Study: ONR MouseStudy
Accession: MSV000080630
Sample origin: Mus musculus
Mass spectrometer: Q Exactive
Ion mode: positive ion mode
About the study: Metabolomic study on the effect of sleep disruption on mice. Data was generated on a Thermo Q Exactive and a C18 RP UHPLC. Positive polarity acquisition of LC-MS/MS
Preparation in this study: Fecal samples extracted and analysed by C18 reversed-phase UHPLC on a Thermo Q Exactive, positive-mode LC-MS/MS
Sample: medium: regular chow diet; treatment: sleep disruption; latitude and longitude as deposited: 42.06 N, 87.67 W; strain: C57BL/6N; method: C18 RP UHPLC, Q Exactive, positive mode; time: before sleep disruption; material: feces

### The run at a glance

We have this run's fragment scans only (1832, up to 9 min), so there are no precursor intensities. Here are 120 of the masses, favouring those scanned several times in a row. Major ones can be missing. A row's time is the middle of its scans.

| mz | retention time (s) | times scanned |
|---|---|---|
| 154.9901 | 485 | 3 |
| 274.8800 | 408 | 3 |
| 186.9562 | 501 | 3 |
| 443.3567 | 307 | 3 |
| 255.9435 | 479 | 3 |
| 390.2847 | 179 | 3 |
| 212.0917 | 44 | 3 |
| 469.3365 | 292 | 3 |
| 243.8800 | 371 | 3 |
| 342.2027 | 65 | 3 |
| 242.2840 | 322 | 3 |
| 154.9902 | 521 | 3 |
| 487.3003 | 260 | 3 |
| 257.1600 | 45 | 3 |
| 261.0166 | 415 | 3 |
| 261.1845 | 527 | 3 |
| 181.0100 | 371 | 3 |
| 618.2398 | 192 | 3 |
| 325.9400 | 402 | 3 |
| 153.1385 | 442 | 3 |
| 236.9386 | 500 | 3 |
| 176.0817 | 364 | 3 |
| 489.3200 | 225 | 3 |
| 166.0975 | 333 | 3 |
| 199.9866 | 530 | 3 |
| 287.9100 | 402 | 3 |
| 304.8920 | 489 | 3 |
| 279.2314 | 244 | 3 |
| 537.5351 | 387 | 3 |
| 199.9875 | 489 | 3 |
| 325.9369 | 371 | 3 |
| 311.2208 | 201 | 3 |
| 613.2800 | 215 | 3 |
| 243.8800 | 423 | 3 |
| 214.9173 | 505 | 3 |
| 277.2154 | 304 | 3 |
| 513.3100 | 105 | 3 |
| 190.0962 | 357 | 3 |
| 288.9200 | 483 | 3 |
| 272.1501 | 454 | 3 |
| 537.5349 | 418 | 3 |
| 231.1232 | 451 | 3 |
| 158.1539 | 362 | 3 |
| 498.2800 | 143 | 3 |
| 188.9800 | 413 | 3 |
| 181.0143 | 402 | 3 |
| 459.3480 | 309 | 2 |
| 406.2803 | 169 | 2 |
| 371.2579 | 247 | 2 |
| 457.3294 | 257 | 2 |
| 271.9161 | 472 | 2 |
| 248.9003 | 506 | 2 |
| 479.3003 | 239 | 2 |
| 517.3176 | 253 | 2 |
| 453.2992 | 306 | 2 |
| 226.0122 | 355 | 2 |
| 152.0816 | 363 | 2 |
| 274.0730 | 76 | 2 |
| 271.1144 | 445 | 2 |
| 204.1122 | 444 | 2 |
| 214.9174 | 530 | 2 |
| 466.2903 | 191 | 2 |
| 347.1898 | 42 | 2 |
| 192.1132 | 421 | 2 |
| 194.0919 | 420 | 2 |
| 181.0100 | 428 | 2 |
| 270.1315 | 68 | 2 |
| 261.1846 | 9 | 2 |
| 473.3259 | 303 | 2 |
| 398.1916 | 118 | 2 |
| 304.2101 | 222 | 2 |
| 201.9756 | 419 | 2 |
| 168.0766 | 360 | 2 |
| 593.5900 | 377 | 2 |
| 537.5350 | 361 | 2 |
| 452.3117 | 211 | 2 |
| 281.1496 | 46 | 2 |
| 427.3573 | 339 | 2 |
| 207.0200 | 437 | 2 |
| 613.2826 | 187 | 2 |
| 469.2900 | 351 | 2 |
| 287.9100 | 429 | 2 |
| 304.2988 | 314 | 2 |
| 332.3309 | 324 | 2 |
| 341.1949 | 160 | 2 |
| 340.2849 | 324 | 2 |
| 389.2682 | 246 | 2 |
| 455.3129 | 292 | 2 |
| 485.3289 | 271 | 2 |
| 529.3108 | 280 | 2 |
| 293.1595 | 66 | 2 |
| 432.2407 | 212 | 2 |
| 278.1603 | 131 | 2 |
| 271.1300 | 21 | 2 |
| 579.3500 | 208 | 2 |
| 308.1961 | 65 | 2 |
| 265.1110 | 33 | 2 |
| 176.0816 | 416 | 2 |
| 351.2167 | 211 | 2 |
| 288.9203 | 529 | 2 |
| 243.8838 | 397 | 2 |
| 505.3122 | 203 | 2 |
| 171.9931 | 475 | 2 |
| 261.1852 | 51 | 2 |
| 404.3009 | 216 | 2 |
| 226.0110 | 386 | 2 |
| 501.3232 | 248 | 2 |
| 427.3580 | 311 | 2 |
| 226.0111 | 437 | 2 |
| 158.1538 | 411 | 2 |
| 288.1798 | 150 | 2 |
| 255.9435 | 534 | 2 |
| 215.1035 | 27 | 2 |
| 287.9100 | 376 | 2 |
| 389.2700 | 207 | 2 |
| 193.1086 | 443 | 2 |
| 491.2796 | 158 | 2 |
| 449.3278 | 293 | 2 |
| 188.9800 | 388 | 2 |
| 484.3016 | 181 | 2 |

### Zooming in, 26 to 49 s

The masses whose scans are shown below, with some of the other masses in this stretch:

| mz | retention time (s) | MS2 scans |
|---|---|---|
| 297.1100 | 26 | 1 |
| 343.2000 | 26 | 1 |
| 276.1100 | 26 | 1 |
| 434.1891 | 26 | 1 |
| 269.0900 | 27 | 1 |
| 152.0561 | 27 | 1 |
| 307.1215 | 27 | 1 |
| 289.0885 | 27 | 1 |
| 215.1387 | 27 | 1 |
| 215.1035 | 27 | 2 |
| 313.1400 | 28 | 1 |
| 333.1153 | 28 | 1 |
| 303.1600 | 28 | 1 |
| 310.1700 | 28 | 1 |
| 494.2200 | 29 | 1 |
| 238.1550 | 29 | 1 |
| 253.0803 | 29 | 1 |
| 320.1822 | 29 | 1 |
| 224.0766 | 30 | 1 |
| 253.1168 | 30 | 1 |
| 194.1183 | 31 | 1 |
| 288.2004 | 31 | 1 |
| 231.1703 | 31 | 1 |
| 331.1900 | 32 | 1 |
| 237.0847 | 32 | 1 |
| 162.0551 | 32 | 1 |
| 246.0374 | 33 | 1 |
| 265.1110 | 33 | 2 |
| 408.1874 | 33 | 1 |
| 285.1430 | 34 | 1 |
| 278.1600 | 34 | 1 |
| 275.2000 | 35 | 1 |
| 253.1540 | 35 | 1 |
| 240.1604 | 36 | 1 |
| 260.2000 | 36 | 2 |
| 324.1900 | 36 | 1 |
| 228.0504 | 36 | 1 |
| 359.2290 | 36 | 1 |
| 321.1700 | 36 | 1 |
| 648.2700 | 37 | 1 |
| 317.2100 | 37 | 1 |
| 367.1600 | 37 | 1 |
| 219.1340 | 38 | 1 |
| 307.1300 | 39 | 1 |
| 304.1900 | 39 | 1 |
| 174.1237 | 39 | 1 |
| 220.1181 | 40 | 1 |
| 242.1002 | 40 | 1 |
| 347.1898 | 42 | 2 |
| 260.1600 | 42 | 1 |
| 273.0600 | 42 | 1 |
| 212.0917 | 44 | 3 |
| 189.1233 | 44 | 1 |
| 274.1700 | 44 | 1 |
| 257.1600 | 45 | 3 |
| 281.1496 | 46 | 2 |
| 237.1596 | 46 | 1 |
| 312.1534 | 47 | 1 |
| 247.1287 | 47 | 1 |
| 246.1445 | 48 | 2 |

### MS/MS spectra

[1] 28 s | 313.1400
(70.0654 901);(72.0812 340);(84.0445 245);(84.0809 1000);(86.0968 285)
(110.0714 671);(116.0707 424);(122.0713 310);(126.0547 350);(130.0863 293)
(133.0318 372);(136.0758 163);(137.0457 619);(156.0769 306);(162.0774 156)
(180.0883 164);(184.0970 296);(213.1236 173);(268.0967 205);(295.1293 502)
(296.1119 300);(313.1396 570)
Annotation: Best ion formula, uncertain: C14H21N2O6+.
Structure candidates for C14H20N2O6 [M+H]+, most likely first:
- O=C(O)CCC(=O)N1CCCC1C(=O)N1CCCC1C(=O)O (in silico) (12%)
- other (88%)
Annotated peaks:
- 70.0654 C4H8N+
- 72.0812 C4H10N+
- 84.0445 C4H6NO+
- 84.0809 C5H10N+
- 86.0968 C5H12N+
- 116.0707 C5H10NO2+ (C9H11NO4 lost)
- 126.0547 C6H8NO2+ (C8H13NO4 lost)
- 130.0863 C6H12NO2+ (C8H9NO4 lost)
- 136.0758 C8H10NO+ (C6H11NO5 lost)
- 180.0883 C9H12N2O2+•
- 184.0970 C9H14NO3+ (C5H7NO3 lost)
- 213.1236 C10H17N2O3+ (C4H4O3 lost)
- 295.1293 C14H19N2O5+ (H2O lost)
- 296.1119 C14H18NO6+ (NH3 lost)
- 313.1396 C14H21N2O6+ precursor

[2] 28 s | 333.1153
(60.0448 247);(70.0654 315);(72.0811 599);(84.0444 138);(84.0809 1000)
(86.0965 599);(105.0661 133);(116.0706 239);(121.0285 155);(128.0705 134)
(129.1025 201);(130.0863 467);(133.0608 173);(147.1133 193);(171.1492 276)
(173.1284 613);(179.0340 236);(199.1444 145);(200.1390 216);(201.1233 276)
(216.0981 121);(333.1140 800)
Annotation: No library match. No confident formula. Low-mass fragments fit 116.0706 C5H10NO2+, 86.0965 C5H12N+, 84.0809 C5H10N+, 84.0444 C4H6NO+, 72.0811 C4H10N+, 70.0654 C4H8N+, 60.0448 C2H6NO+.

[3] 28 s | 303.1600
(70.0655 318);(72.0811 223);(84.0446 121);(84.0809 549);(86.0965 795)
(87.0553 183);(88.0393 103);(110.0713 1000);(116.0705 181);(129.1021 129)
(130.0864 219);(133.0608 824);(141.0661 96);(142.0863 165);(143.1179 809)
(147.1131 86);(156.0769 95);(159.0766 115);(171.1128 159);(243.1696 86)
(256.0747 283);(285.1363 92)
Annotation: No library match. No confident formula. Low-mass fragments fit 116.0705 C5H10NO2+, 88.0393 C3H6NO2+, 87.0553 C3H7N2O+, 86.0965 C5H12N+, 84.0809 C5H10N+, 84.0446 C4H6NO+, 72.0811 C4H10N+, 70.0655 C4H8N+.

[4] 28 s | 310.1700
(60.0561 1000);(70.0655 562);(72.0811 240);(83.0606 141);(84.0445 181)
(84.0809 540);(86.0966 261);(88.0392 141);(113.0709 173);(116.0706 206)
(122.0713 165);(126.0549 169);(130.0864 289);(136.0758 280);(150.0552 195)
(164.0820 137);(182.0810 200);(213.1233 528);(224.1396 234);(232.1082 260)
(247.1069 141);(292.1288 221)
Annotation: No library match. No confident formula. Low-mass fragments fit 116.0706 C5H10NO2+, 113.0709 C5H9N2O+, 88.0392 C3H6NO2+, 86.0966 C5H12N+, 84.0809 C5H10N+, 84.0445 C4H6NO+, 83.0606 C4H7N2+, 72.0811 C4H10N+, 70.0655 C4H8N+.

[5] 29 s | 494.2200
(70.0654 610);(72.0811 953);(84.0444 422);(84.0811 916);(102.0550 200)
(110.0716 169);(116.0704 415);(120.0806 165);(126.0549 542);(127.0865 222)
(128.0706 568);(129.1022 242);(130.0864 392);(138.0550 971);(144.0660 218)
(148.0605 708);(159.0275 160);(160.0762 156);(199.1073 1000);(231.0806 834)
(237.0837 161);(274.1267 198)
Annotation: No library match. No confident formula. Low-mass fragments fit 144.0660 C6H10NO3+, 120.0806 C8H10N+, 116.0704 C5H10NO2+, 102.0550 C4H8NO2+, 84.0811 C5H10N+, 84.0444 C4H6NO+, 72.0811 C4H10N+, 70.0654 C4H8N+.

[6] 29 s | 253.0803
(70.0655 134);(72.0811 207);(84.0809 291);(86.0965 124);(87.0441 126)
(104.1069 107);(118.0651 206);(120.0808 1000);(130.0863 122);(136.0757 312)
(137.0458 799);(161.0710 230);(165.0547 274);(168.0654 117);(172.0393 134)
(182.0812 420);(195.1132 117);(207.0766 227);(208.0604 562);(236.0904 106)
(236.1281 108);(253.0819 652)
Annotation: Best ion formula, uncertain: C11H13N2O5+.
Structure candidates for C11H12N2O5 [M+H]+, most likely first:
- NC(=O)C(=O)NC(Cc1ccc(O)cc1)C(=O)O (in silico) (12%)
- other (88%)
Annotated peaks:
- 70.0655 C4H8N+ (C7H5NO5 lost)
- 84.0809 C5H10N+ (C6H3NO5 lost)
- 87.0441 C4H7O2+ (C7H6N2O3 lost)
- 118.0651 C8H8N+ (C3H5NO5 lost)
- 120.0808 C8H10N+ (C3H3NO5 lost)
- 136.0757 C8H10NO+ (C3H3NO4 lost)
- 161.0710 C9H9N2O+ (C2H4O4 lost)
- 165.0547 C9H9O3+ (C2H4N2O2 lost)
- 168.0654 C8H10NO3+ (C3H3NO2 lost)
- 172.0393 C10H6NO2+
- 182.0812 C9H12NO3+ (C2HNO2 lost)
- 207.0766 C10H11N2O3+ (CH2O2 lost)
- 208.0604 C10H10NO4+ (CH3NO lost)
- 253.0819 C11H13N2O5+ precursor

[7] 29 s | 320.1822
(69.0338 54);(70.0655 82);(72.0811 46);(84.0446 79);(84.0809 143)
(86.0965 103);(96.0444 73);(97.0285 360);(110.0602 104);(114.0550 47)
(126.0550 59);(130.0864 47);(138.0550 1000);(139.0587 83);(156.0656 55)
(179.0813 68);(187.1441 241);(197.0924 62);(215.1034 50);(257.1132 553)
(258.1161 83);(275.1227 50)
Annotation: Ion C13H26N3O6+, likely [M+H]+ of C13H25N3O6; structure open. This scan alone may not settle the call.
Structure candidates for C13H25N3O6 [M+H]+, most likely first:
- Leu-Ser-Thr, CC(C)CC(N)C(=O)NC(CO)C(=O)NC(C(=O)O)C(C)O (15%)
- Ile-Ser-Thr, CCC(C)C(N)C(=O)NC(CO)C(=O)NC(C(=O)O)C(C)O (3%)
- other (82%)
Annotated peaks:
- 69.0338 C4H5O+
- 70.0655 C4H8N+
- 72.0811 C4H10N+
- 84.0446 C4H6NO+
- 84.0809 C5H10N+
- 86.0965 C5H12N+
- 96.0444 C5H6NO+
- 97.0285 C5H5O2+
- 110.0602 C6H8NO+
- 114.0550 C5H8NO2+
- 126.0550 C6H8NO2+ (C7H18N2O4 lost)
- 130.0864 C6H12NO2+ (C7H14N2O4 lost)
- 138.0550 C7H8NO2+
- 156.0656 C7H10NO3+ (C6H16N2O3 lost)
- 187.1441 C9H19N2O2+ (C4H7NO4 lost)
- 215.1034 C9H15N2O4+ (C4H11NO2 lost)
- 257.1132 C11H17N2O5+
- 275.1227 C11H19N2O6+ (C2H7N lost)

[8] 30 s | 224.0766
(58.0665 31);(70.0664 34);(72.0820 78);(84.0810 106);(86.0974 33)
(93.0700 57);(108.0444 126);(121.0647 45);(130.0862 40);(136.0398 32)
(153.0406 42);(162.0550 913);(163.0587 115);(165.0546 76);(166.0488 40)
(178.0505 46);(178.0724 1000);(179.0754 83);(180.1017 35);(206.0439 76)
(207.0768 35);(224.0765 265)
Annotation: Ion C8H10N5O3+, likely [M+H]+ of C8H9N5O3; structure open. This scan alone may not settle the call.
Structure candidates for C8H9N5O3 [M+H]+, most likely first:
- 2-[(6-oxo-1,7-dihydropurin-2-yl)amino]propanoic acid, CC(Nc1nc2nc[nH]c2c(=O)[nH]1)C(=O)O (23%)
- other (77%)
Annotated peaks:
- 84.0810 C5H10N+ (C3N4O3 lost)
- 108.0444 C6H6NO+ (C2H4N4O2 lost)
- 153.0406 C5H5N4O2+ (C3H5NO lost)
- 178.0724 C7H8N5O+ (CH2O2 lost)
- 224.0765 C8H10N5O3+ precursor

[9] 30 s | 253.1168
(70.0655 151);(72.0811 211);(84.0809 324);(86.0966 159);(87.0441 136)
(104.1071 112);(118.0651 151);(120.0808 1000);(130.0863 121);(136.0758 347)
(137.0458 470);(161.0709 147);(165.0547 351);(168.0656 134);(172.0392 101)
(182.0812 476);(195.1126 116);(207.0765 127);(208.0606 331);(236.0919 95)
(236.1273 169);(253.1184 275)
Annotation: [M+H]+ of C12H16N2O4; a weak lead is H-Phe-Ser-OH, NC(Cc1ccccc1)C(=O)NC(CO)C(=O)O or something close to it.
Structure candidates for C12H16N2O4 [M+H]+, most likely first:
- H-Phe-Ser-OH, NC(Cc1ccccc1)C(=O)NC(CO)C(=O)O (40%)
- CC(N)C(=O)NC(Cc1ccc(O)cc1)C(=O)O (7%)
- other (53%)
Annotated peaks:
- 70.0655 C4H8N+ (C8H9NO4 lost)
- 72.0811 C4H10N+ (C8H7NO4 lost)
- 84.0809 C5H10N+ (C7H7NO4 lost)
- 86.0966 C5H12N+ (C7H5NO4 lost)
- 87.0441 C4H7O2+ (C8H10N2O2 lost)
- 118.0651 C8H8N+ (C4H9NO4 lost)
- 120.0808 C8H10N+ (C4H7NO4 lost)
- 130.0863 C6H12NO2+ (C6H5NO2 lost)
- 136.0758 C8H10NO+ (C4H7NO3 lost)
- 161.0709 C9H9N2O+ (C3H8O3 lost)
- 165.0547 C9H9O3+ (C3H8N2O lost)
- 168.0656 C8H10NO3+ (C4H7NO lost)
- 172.0392 C10H6NO2+
- 182.0812 C9H12NO3+ (C3H5NO lost)
- 195.1126 C10H15N2O2+ (C2H2O2 lost)
- 207.0765 C10H11N2O3+ (C2H6O lost)
- 208.0606 C10H10NO4+ (C2H7N lost)
- 236.0919 C12H14NO4+ (NH3 lost)
- 253.1184 C12H17N2O4+ precursor

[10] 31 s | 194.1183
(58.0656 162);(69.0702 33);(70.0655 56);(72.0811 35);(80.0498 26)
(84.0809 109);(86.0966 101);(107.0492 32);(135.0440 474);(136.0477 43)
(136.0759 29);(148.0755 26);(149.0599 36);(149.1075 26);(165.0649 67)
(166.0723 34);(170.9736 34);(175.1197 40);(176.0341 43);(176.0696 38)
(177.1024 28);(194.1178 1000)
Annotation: Ion C11H16NO2+, likely [M+H]+ of C11H15NO2; structure open.
Annotated peaks:
- 58.0656 C3H8N+ (C8H8O2 lost)
- 69.0702 C5H9+ (C6H7NO2 lost)
- 70.0655 C4H8N+ (C7H8O2 lost)
- 72.0811 C4H10N+ (C7H6O2 lost)
- 80.0498 C5H6N+ (C6H10O2 lost)
- 84.0809 C5H10N+ (C6H6O2 lost)
- 86.0966 C5H12N+ (C6H4O2 lost)
- 107.0492 C7H7O+ (C4H9NO lost)
- 135.0440 C8H7O2+ (C3H9N lost)
- 136.0759 C8H10NO+ (C3H6O lost)
- 148.0755 C9H10NO+ (C2H6O lost)
- 149.0599 C9H9O2+ (C2H7N lost)
- 194.1178 C11H16NO2+ precursor

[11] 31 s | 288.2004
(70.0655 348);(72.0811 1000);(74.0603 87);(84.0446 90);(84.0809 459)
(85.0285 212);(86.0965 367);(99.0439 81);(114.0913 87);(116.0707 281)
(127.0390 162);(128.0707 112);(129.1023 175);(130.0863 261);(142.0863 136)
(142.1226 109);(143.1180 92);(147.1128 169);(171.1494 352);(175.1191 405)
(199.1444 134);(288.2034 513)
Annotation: Ion C12H26N5O3+, likely [M+H]+ of C12H25N5O3; structure open.
Annotated peaks:
- 70.0655 C4H8N+
- 72.0811 C4H10N+
- 74.0603 C3H8NO+
- 84.0446 C4H6NO+
- 84.0809 C5H10N+
- 85.0285 C4H5O2+
- 86.0965 C5H12N+
- 99.0439 C5H7O2+ (C7H19N5O lost)
- 114.0913 C6H12NO+ (C6H14N4O2 lost)
- 116.0707 C5H10NO2+ (C7H16N4O lost)
- 127.0390 C6H7O3+ (C6H19N5 lost)
- 128.0707 C6H10NO2+ (C6H16N4O lost)
- 129.1023 C6H13N2O+ (C6H13N3O2 lost)
- 130.0863 C6H12NO2+ (C6H14N4O lost)
- 142.0863 C7H12NO2+ (C5H14N4O lost)
- 142.1226 C8H16NO+ (C4H10N4O2 lost)
- 143.1180 C7H15N2O+ (C5H11N3O2 lost)
- 147.1128 C6H15N2O2+ (C6H11N3O lost)
- 171.1494 C9H19N2O+ (C3H7N3O2 lost)
- 175.1191 C6H15N4O2+ (C6H11NO lost)
- 199.1444 C10H19N2O2+ (C2H7N3O lost)
- 288.2034 C12H26N5O3+ precursor

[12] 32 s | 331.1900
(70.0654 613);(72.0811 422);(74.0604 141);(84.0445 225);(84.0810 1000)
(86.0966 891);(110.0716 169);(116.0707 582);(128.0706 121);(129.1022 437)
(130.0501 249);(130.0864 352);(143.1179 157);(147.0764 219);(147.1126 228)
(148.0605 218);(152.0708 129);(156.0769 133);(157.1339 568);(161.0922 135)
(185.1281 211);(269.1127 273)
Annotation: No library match. No confident formula. Low-mass fragments fit 147.1126 C6H15N2O2+, 130.0501 C5H8NO3+, 116.0707 C5H10NO2+, 86.0966 C5H12N+, 84.0810 C5H10N+, 84.0445 C4H6NO+, 74.0604 C3H8NO+, 72.0811 C4H10N+, 70.0654 C4H8N+.

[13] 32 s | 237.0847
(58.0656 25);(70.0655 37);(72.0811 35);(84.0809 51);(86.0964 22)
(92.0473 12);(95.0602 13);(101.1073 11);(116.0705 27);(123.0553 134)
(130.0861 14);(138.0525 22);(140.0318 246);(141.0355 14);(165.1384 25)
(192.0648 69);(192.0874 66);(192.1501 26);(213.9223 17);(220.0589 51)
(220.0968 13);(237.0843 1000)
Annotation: Best ion formula, uncertain: C9H14N2NaO4+.
Annotated peaks:
- 58.0656 C3H8N+ (C6H6NNaO4 lost)
- 70.0655 C4H8N+ (C5H6NNaO4 lost)
- 72.0811 C4H10N+ (C5H4NNaO4 lost)
- 84.0809 C5H10N+ (C4H4NNaO4 lost)
- 86.0964 C5H12N+ (C4H2NNaO4 lost)
- 92.0473 C4H7NNa+ (C5H7NO4 lost)
- 95.0602 C5H7N2+ (C4H7NaO4 lost)
- 101.1073 C5H13N2+ (C4HNaO4 lost)
- 116.0705 C5H10NO2+ (C4H4NNaO2 lost)
- 123.0553 C6H7N2O+ (C3H7NaO3 lost)
- 130.0861 C6H12NO2+ (C3H2NNaO2 lost)
- 138.0525 C5H9NNaO2+ (C4H5NO2 lost)
- 140.0318 C4H7NNaO3+ (C5H7NO lost)
- 220.0589 C9H11NNaO4+ (NH3 lost)
- 237.0843 C9H14N2NaO4+ precursor

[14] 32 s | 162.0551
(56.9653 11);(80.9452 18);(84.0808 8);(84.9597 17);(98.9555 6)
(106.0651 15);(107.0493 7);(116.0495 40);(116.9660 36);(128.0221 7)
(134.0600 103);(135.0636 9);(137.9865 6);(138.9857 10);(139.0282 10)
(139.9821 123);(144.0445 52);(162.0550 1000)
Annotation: Ion C9H8NO2+, likely [M+H]+ of C9H7NO2; structure open.
Structure candidates for C9H7NO2 [M+H]+, most likely first:
- 2,4-Quinolinediol, Oc1cc(O)c2ccccc2n1 (13%)
- 2,3-dihydroisoquinoline-1,4-dione, O=C1CNC(=O)c2ccccc21 (4%)
- quinoline-2,6-diol, Oc1ccc2nc(O)ccc2c1 (3%)
- 1,2-dihydroisoquinoline-3,4-dione, O=C1NCc2ccccc2C1=O (3%)
- other (77%)
Annotated peaks:
- 106.0651 C7H8N+ (C2O2 lost)
- 107.0493 C7H7O+ (C2HNO lost)
- 116.0495 C8H6N+ (CH2O2 lost)
- 134.0600 C8H8NO+ (CO lost)
- 144.0445 C9H6NO+ (H2O lost)
- 162.0550 C9H8NO2+ precursor

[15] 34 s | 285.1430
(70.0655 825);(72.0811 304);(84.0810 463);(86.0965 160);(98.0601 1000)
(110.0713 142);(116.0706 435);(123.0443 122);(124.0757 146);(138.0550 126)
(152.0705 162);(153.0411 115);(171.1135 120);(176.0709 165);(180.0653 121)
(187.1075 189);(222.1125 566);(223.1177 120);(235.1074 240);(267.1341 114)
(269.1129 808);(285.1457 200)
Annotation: Best ion formula, uncertain: C13H21N2O5+.
Annotated peaks:
- 70.0655 C4H8N+
- 72.0811 C4H10N+
- 84.0810 C5H10N+
- 86.0965 C5H12N+ (C8H9NO5 lost)
- 98.0601 C5H8NO+ (C8H13NO4 lost)
- 116.0706 C5H10NO2+ (C8H11NO3 lost)
- 123.0443 C7H7O2+ (C6H14N2O3 lost)
- 124.0757 C7H10NO+ (C6H11NO4 lost)
- 138.0550 C7H8NO2+ (C6H13NO3 lost)
- 152.0705 C8H10NO2+ (C5H11NO3 lost)
- 153.0411 C7H7NO3+•
- 171.1135 C8H15N2O2+ (C5H6O3 lost)
- 176.0709 C10H10NO2+
- 180.0653 C9H10NO3+ (C4H11NO2 lost)
- 187.1075 C8H15N2O3+ (C5H6O2 lost)
- 222.1125 C12H16NO3+ (CH5NO2 lost)
- 235.1074 C12H15N2O3+
- 267.1341 C13H19N2O4+ (H2O lost)
- 269.1129 C12H17N2O5+ (CH4 lost)
- 285.1457 C13H21N2O5+ precursor

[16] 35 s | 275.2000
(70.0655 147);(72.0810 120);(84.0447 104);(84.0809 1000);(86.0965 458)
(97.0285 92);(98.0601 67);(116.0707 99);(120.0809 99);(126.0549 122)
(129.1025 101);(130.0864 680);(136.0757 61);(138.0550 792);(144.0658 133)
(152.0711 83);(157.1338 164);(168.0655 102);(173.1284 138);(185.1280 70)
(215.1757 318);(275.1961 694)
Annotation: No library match. No confident formula. Low-mass fragments fit 86.0965 C5H12N+, 84.0809 C5H10N+, 72.0810 C4H10N+, 70.0655 C4H8N+.

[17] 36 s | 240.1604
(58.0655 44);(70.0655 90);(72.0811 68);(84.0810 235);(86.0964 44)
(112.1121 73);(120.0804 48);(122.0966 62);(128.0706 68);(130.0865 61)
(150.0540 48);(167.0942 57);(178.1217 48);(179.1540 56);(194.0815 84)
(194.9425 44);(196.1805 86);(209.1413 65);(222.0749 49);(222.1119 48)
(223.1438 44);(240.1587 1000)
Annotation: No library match. No confident formula. Low-mass fragments fit 122.0966 C8H12N+, 120.0804 C8H10N+, 112.1121 C7H14N+, 86.0964 C5H12N+, 84.0810 C5H10N+, 72.0811 C4H10N+, 70.0655 C4H8N+, 58.0655 C3H8N+.

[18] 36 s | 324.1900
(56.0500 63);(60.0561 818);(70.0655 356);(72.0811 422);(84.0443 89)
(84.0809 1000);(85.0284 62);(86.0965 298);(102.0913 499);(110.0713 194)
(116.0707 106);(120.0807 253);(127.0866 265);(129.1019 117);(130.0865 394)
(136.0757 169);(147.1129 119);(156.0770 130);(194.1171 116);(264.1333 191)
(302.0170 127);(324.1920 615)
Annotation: Best ion formula, uncertain: C16H26N3O4+.
Annotated peaks:
- 56.0500 C3H6N+
- 70.0655 C4H8N+
- 72.0811 C4H10N+
- 84.0443 C4H6NO+
- 84.0809 C5H10N+
- 85.0284 C4H5O2+
- 86.0965 C5H12N+
- 102.0913 C5H12NO+
- 110.0713 C5H8N3+
- 116.0707 C5H10NO2+
- 120.0807 C8H10N+
- 127.0866 C6H11N2O+ (C10H15NO3 lost)
- 129.1019 C6H13N2O+ (C10H13NO3 lost)
- 130.0865 C6H12NO2+ (C10H14N2O2 lost)
- 136.0757 C8H10NO+ (C8H16N2O3 lost)
- 147.1129 C6H15N2O2+ (C10H11NO2 lost)
- 156.0770 C6H10N3O2+ (C10H16O2 lost)
- 194.1171 C11H16NO2+ (C5H10N2O2 lost)
- 264.1333 C13H18N3O3+ (C3H8O lost)
- 324.1920 C16H26N3O4+ precursor

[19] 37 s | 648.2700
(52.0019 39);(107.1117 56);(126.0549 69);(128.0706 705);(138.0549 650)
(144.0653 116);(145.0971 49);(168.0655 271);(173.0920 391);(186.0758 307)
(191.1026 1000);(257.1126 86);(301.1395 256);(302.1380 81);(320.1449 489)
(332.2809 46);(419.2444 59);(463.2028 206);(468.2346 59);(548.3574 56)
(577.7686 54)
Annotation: Ion C26H42N5O14+, likely [M+H]+ of C26H41N5O14; structure open.
Structure candidates, most likely first:
- CC(=O)NC1C2OCC(O2)C(O)C1OC(C)C(=O)NC(C)C(=O)NC(CCC(=O)NC(CCCC(N)C(=O)O)C(=O)O)C(=O)O as [M+H]+ (21%)
- CC(=O)NC1C(O)OC(CO)C(O)C1OC(C)C(=O)NC(C)C(=O)NC(CCC(=O)NC(CCCC(N)C(=O)O)C(=O)O)C(=O)O as [M+H-H2O]+ (13%)
- other (66%)
Annotated peaks:
- 126.0549 C6H8NO2+
- 128.0706 C6H10NO2+
- 138.0549 C7H8NO2+
- 144.0653 C6H10NO3+
- 145.0971 C6H13N2O2+
- 168.0655 C8H10NO3+
- 173.0920 C7H13N2O3+
- 186.0758 C8H12NO4+
- 191.1026 C7H15N2O4+
- 257.1126 C11H17N2O5+
- 301.1395 C13H21N2O6+
- 468.2346 C22H34N3O8+ (C4H8N2O6 lost)

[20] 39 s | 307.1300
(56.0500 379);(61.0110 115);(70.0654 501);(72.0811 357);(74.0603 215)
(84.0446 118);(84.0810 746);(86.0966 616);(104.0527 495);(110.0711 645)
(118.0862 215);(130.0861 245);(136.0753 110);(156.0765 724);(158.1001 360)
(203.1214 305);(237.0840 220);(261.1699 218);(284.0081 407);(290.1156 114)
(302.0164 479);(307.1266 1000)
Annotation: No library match. No confident formula. Low-mass fragments fit 118.0862 C5H12NO2+, 86.0966 C5H12N+, 84.0810 C5H10N+, 84.0446 C4H6NO+, 74.0603 C3H8NO+, 72.0811 C4H10N+, 70.0654 C4H8N+, 56.0500 C3H6N+.

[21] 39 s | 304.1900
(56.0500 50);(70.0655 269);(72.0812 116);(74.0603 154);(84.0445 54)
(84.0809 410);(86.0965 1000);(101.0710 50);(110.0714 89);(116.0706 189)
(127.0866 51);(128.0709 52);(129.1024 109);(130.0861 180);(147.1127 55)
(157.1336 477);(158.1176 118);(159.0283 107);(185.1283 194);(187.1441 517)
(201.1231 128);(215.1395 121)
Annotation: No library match. No confident formula. Low-mass fragments fit 116.0706 C5H10NO2+, 86.0965 C5H12N+, 84.0809 C5H10N+, 84.0445 C4H6NO+, 74.0603 C3H8NO+, 72.0812 C4H10N+, 70.0655 C4H8N+, 56.0500 C3H6N+.

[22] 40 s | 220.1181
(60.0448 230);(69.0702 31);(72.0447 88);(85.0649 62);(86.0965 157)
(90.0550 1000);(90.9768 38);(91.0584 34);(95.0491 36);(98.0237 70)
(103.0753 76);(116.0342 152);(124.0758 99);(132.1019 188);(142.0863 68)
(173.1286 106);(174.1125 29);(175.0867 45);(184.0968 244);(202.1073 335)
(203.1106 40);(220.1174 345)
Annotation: Tentative: pantothenic acid (C9H17NO5, [M+H]+), CC(C)(CO)C(O)C(O)=NCCC(=O)O, or a close isomer. Compound class: Organic oxygen compounds / Organooxygen compounds.
Annotated peaks:
- 69.0702 C5H9+ (C4H9NO5 lost)
- 72.0447 C3H6NO+ (C6H12O4 lost)
- 85.0649 C5H9O+ (C4H9NO4 lost)
- 86.0965 C5H12N+ (C4H6O5 lost)
- 90.0550 C3H8NO2+ (C6H10O3 lost)
- 95.0491 C6H7O+
- 98.0237 C4H4NO2+
- 103.0753 C5H11O2+ (C4H7NO3 lost)
- 116.0342 C4H6NO3+ (C5H12O2 lost)
- 124.0758 C7H10NO+
- 142.0863 C7H12NO2+ (C2H6O3 lost)
- 174.1125 C8H16NO3+ (CH2O2 lost)
- 184.0968 C9H14NO3+ (2 H2O lost)
- 202.1073 C9H16NO4+ (H2O lost)
- 220.1174 C9H18NO5+ precursor

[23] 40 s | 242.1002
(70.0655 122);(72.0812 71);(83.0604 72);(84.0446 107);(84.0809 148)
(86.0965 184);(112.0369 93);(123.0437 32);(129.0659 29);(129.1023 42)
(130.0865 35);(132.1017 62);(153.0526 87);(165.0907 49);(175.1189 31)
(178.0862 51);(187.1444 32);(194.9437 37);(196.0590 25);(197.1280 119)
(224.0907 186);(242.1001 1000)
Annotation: Appears at about the same time as scan 22, and the two masses fit one molecule, C9H17NO5, as [M+H]+ there and [M+Na]+ here. Tentatively pantothenic acid, CC(C)(CO)C(O)C(=O)NCCC(=O)O (C9H17NO5, [M+Na]+).
Structure candidates for C9H17NO5 [M+Na]+, most likely first:
- pantothenic acid, CC(C)(CO)C(O)C(=O)NCCC(=O)O (62%)
- other (38%)
Annotated peaks:
- 70.0655 C4H8N+ (C5H9NaO5 lost)
- 72.0812 C4H10N+ (C5H7NaO5 lost)
- 84.0446 C4H6NO+ (C5H11NaO4 lost)
- 84.0809 C5H10N+ (C4H7NaO5 lost)
- 86.0965 C5H12N+ (C4H5NaO5 lost)
- 112.0369 C3H7NNaO2+ (C6H10O3 lost)
- 123.0437 C7H7O2+
- 130.0865 C6H12NO2+ (C3H5NaO3 lost)
- 132.1017 C6H14NO2+ (C3H3NaO3 lost)
- 153.0526 C6H10NaO3+ (C3H7NO2 lost)
- 196.0590 C7H11NNaO4+ (C2H6O lost)
- 224.0907 C9H15NNaO4+ (H2O lost)
- 242.1001 C9H17NNaO5+ precursor

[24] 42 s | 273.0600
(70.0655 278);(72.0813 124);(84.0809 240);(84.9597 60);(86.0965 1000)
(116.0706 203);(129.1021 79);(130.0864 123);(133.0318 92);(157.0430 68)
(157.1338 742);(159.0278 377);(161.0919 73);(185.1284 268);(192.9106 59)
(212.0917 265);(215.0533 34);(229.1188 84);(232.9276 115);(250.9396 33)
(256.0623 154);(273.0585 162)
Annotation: Best ion formula, uncertain: C10H10N4NaO4+. Much of the strong signal is not assigned to this ion.

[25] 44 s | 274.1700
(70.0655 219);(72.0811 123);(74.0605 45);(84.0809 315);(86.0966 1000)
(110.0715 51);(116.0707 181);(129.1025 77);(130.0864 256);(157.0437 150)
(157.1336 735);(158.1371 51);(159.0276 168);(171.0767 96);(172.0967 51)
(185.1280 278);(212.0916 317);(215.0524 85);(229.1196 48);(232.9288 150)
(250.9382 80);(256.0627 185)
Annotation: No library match. No confident formula. Low-mass fragments fit 86.0966 C5H12N+, 84.0809 C5H10N+, 72.0811 C4H10N+, 70.0655 C4H8N+.

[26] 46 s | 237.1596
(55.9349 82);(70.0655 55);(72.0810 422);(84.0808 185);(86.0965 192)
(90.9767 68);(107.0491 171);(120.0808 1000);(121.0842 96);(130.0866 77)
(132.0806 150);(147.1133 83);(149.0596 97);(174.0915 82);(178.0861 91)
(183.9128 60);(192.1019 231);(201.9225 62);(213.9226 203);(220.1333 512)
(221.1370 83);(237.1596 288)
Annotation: Tentatively N-(4-aminobutyl)-3-(4-hydroxyphenyl)propanimidic acid, NCCCCNC(=O)CCc1ccc(O)cc1 (C13H20N2O2, [M+H]+).
Structure candidates for C13H20N2O2 [M+H]+, most likely first:
- N-(4-aminobutyl)-3-(4-hydroxyphenyl)propanimidic acid, NCCCCNC(=O)CCc1ccc(O)cc1 (61%)
- N-(4-aminobutyl)-3-(2-hydroxyphenyl)propanamide, NCCCCNC(=O)CCc1ccccc1O (5%)
- other (34%)
Annotated peaks:
- 70.0655 C4H8N+ (C9H13NO2 lost)
- 72.0810 C4H10N+ (C9H11NO2 lost)
- 84.0808 C5H10N+ (C8H11NO2 lost)
- 86.0965 C5H12N+ (C8H9NO2 lost)
- 107.0491 C7H7O+ (C6H14N2O lost)
- 120.0808 C8H10N+ (C5H11NO2 lost)
- 130.0866 C6H12NO2+ (C7H9N lost)
- 132.0806 C9H10N+ (C4H11NO2 lost)
- 147.1133 C6H15N2O2+ (C7H6 lost)
- 149.0596 C9H9O2+ (C4H12N2 lost)
- 174.0915 C11H12NO+
- 178.0861 C10H12NO2+ (C3H9N lost)
- 192.1019 C11H14NO2+ (C2H7N lost)
- 220.1333 C13H18NO2+ (NH3 lost)
- 237.1596 C13H21N2O2+ precursor

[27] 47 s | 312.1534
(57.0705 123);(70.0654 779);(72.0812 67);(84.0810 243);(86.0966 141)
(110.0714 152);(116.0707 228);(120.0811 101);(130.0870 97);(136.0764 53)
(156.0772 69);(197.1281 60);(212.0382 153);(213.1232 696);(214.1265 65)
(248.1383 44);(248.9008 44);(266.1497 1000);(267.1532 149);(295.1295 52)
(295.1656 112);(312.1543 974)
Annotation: Ion C12H23N3NaO5+, likely [M+Na]+ of C12H23N3O5; structure open. This ion alone may not settle the call.
Annotated peaks:
- 57.0705 C4H9+
- 70.0654 C4H8N+
- 72.0812 C4H10N+
- 84.0810 C5H10N+
- 86.0966 C5H12N+
- 110.0714 C5H8N3+
- 116.0707 C5H10NO2+ (C7H13N2NaO3 lost)
- 120.0811 C8H10N+
- 130.0870 C6H12NO2+ (C6H11N2NaO3 lost)
- 136.0764 C8H10NO+
- 156.0772 C6H10N3O2+ (C6H13NaO3 lost)
- 197.1281 C10H17N2O2+ (C2H6NNaO3 lost)
- 213.1232 C10H17N2O3+ (C2H6NNaO2 lost)
- 248.1383 C11H19N3NaO2+ (CH2O2 + H2O lost)
- 312.1543 C12H23N3NaO5+ precursor

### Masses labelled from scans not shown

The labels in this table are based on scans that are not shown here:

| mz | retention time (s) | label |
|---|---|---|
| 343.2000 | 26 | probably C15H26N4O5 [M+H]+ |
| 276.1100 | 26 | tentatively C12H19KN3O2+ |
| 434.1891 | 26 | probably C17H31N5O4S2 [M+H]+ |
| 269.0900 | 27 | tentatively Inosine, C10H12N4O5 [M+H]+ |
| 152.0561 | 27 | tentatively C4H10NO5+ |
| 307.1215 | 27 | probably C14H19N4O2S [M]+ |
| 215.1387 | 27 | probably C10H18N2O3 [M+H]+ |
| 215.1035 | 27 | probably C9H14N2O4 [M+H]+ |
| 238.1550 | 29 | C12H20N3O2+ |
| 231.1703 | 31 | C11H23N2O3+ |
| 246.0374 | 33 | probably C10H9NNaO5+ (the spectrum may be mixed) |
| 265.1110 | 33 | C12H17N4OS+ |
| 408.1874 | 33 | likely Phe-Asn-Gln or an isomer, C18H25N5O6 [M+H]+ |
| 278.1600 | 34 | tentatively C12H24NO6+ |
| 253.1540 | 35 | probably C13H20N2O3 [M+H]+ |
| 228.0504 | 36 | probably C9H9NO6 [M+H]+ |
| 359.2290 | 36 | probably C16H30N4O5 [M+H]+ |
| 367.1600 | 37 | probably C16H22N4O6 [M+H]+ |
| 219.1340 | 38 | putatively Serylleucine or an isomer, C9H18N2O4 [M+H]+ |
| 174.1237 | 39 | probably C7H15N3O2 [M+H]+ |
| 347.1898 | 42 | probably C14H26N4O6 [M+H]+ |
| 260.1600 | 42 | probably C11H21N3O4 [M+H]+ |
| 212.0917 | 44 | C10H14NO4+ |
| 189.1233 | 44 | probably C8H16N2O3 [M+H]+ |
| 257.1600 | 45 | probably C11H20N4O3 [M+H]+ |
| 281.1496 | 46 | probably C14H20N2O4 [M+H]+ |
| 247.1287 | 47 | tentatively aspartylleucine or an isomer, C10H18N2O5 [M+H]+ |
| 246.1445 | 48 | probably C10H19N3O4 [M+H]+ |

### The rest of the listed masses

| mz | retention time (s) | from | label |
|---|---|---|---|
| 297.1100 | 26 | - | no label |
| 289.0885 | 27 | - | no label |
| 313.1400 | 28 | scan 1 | tentatively C14H21N2O6+ |
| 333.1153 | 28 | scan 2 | no label |
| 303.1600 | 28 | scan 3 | no label |
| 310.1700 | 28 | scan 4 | no label |
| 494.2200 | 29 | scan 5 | no label |
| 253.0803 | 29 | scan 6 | tentatively C11H13N2O5+ |
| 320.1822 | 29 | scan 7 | probably C13H25N3O6 [M+H]+ |
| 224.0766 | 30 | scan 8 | probably C8H9N5O3 [M+H]+ |
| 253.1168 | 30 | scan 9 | tentatively H-Phe-Ser-OH or an isomer, C12H16N2O4 [M+H]+ |
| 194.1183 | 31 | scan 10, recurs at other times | probably C11H15NO2 [M+H]+ (perhaps background, or a peak's tail) |
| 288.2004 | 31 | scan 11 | probably C12H25N5O3 [M+H]+ |
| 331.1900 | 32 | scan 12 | no label |
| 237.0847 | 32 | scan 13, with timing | probably [M+Na]+ of the molecule that gives 215.1035 (C9H14N2O4) |
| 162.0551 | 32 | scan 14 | probably C9H7NO2 [M+H]+ |
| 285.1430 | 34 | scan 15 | tentatively C13H21N2O5+ |
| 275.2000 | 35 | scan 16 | no label |
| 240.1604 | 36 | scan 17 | no label |
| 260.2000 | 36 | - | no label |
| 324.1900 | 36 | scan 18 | tentatively C16H26N3O4+ |
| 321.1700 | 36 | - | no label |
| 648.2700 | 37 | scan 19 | probably C26H41N5O14 [M+H]+ |
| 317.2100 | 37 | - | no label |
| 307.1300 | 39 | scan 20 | no label |
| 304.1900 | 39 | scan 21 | no label |
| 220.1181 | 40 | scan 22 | tentatively pantothenic acid or an isomer, C9H17NO5 [M+H]+ |
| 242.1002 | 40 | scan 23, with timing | probably [M+Na]+ of the molecule that gives 220.1181 (tentatively pantothenic acid or an isomer) |
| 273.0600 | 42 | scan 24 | tentatively C10H10N4NaO4+ (the spectrum may be mixed) |
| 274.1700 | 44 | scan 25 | no label |
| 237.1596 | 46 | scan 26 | tentatively N-(4-aminobutyl)-3-(4-hydroxyphenyl)propanimidic acid, C13H20N2O2 [M+H]+ |
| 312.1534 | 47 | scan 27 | probably C12H23N3O5 [M+Na]+ |

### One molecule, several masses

- At 27 s, 2 masses probably come from one molecule, C9H14N2O4: 215.1035 [M+H]+ and 237.0847 [M+Na]+.
- At 40 s, 2 masses probably come from one molecule, tentatively pantothenic acid or an isomer (C9H17NO5): 220.1181 [M+H]+ and 242.1002 [M+Na]+.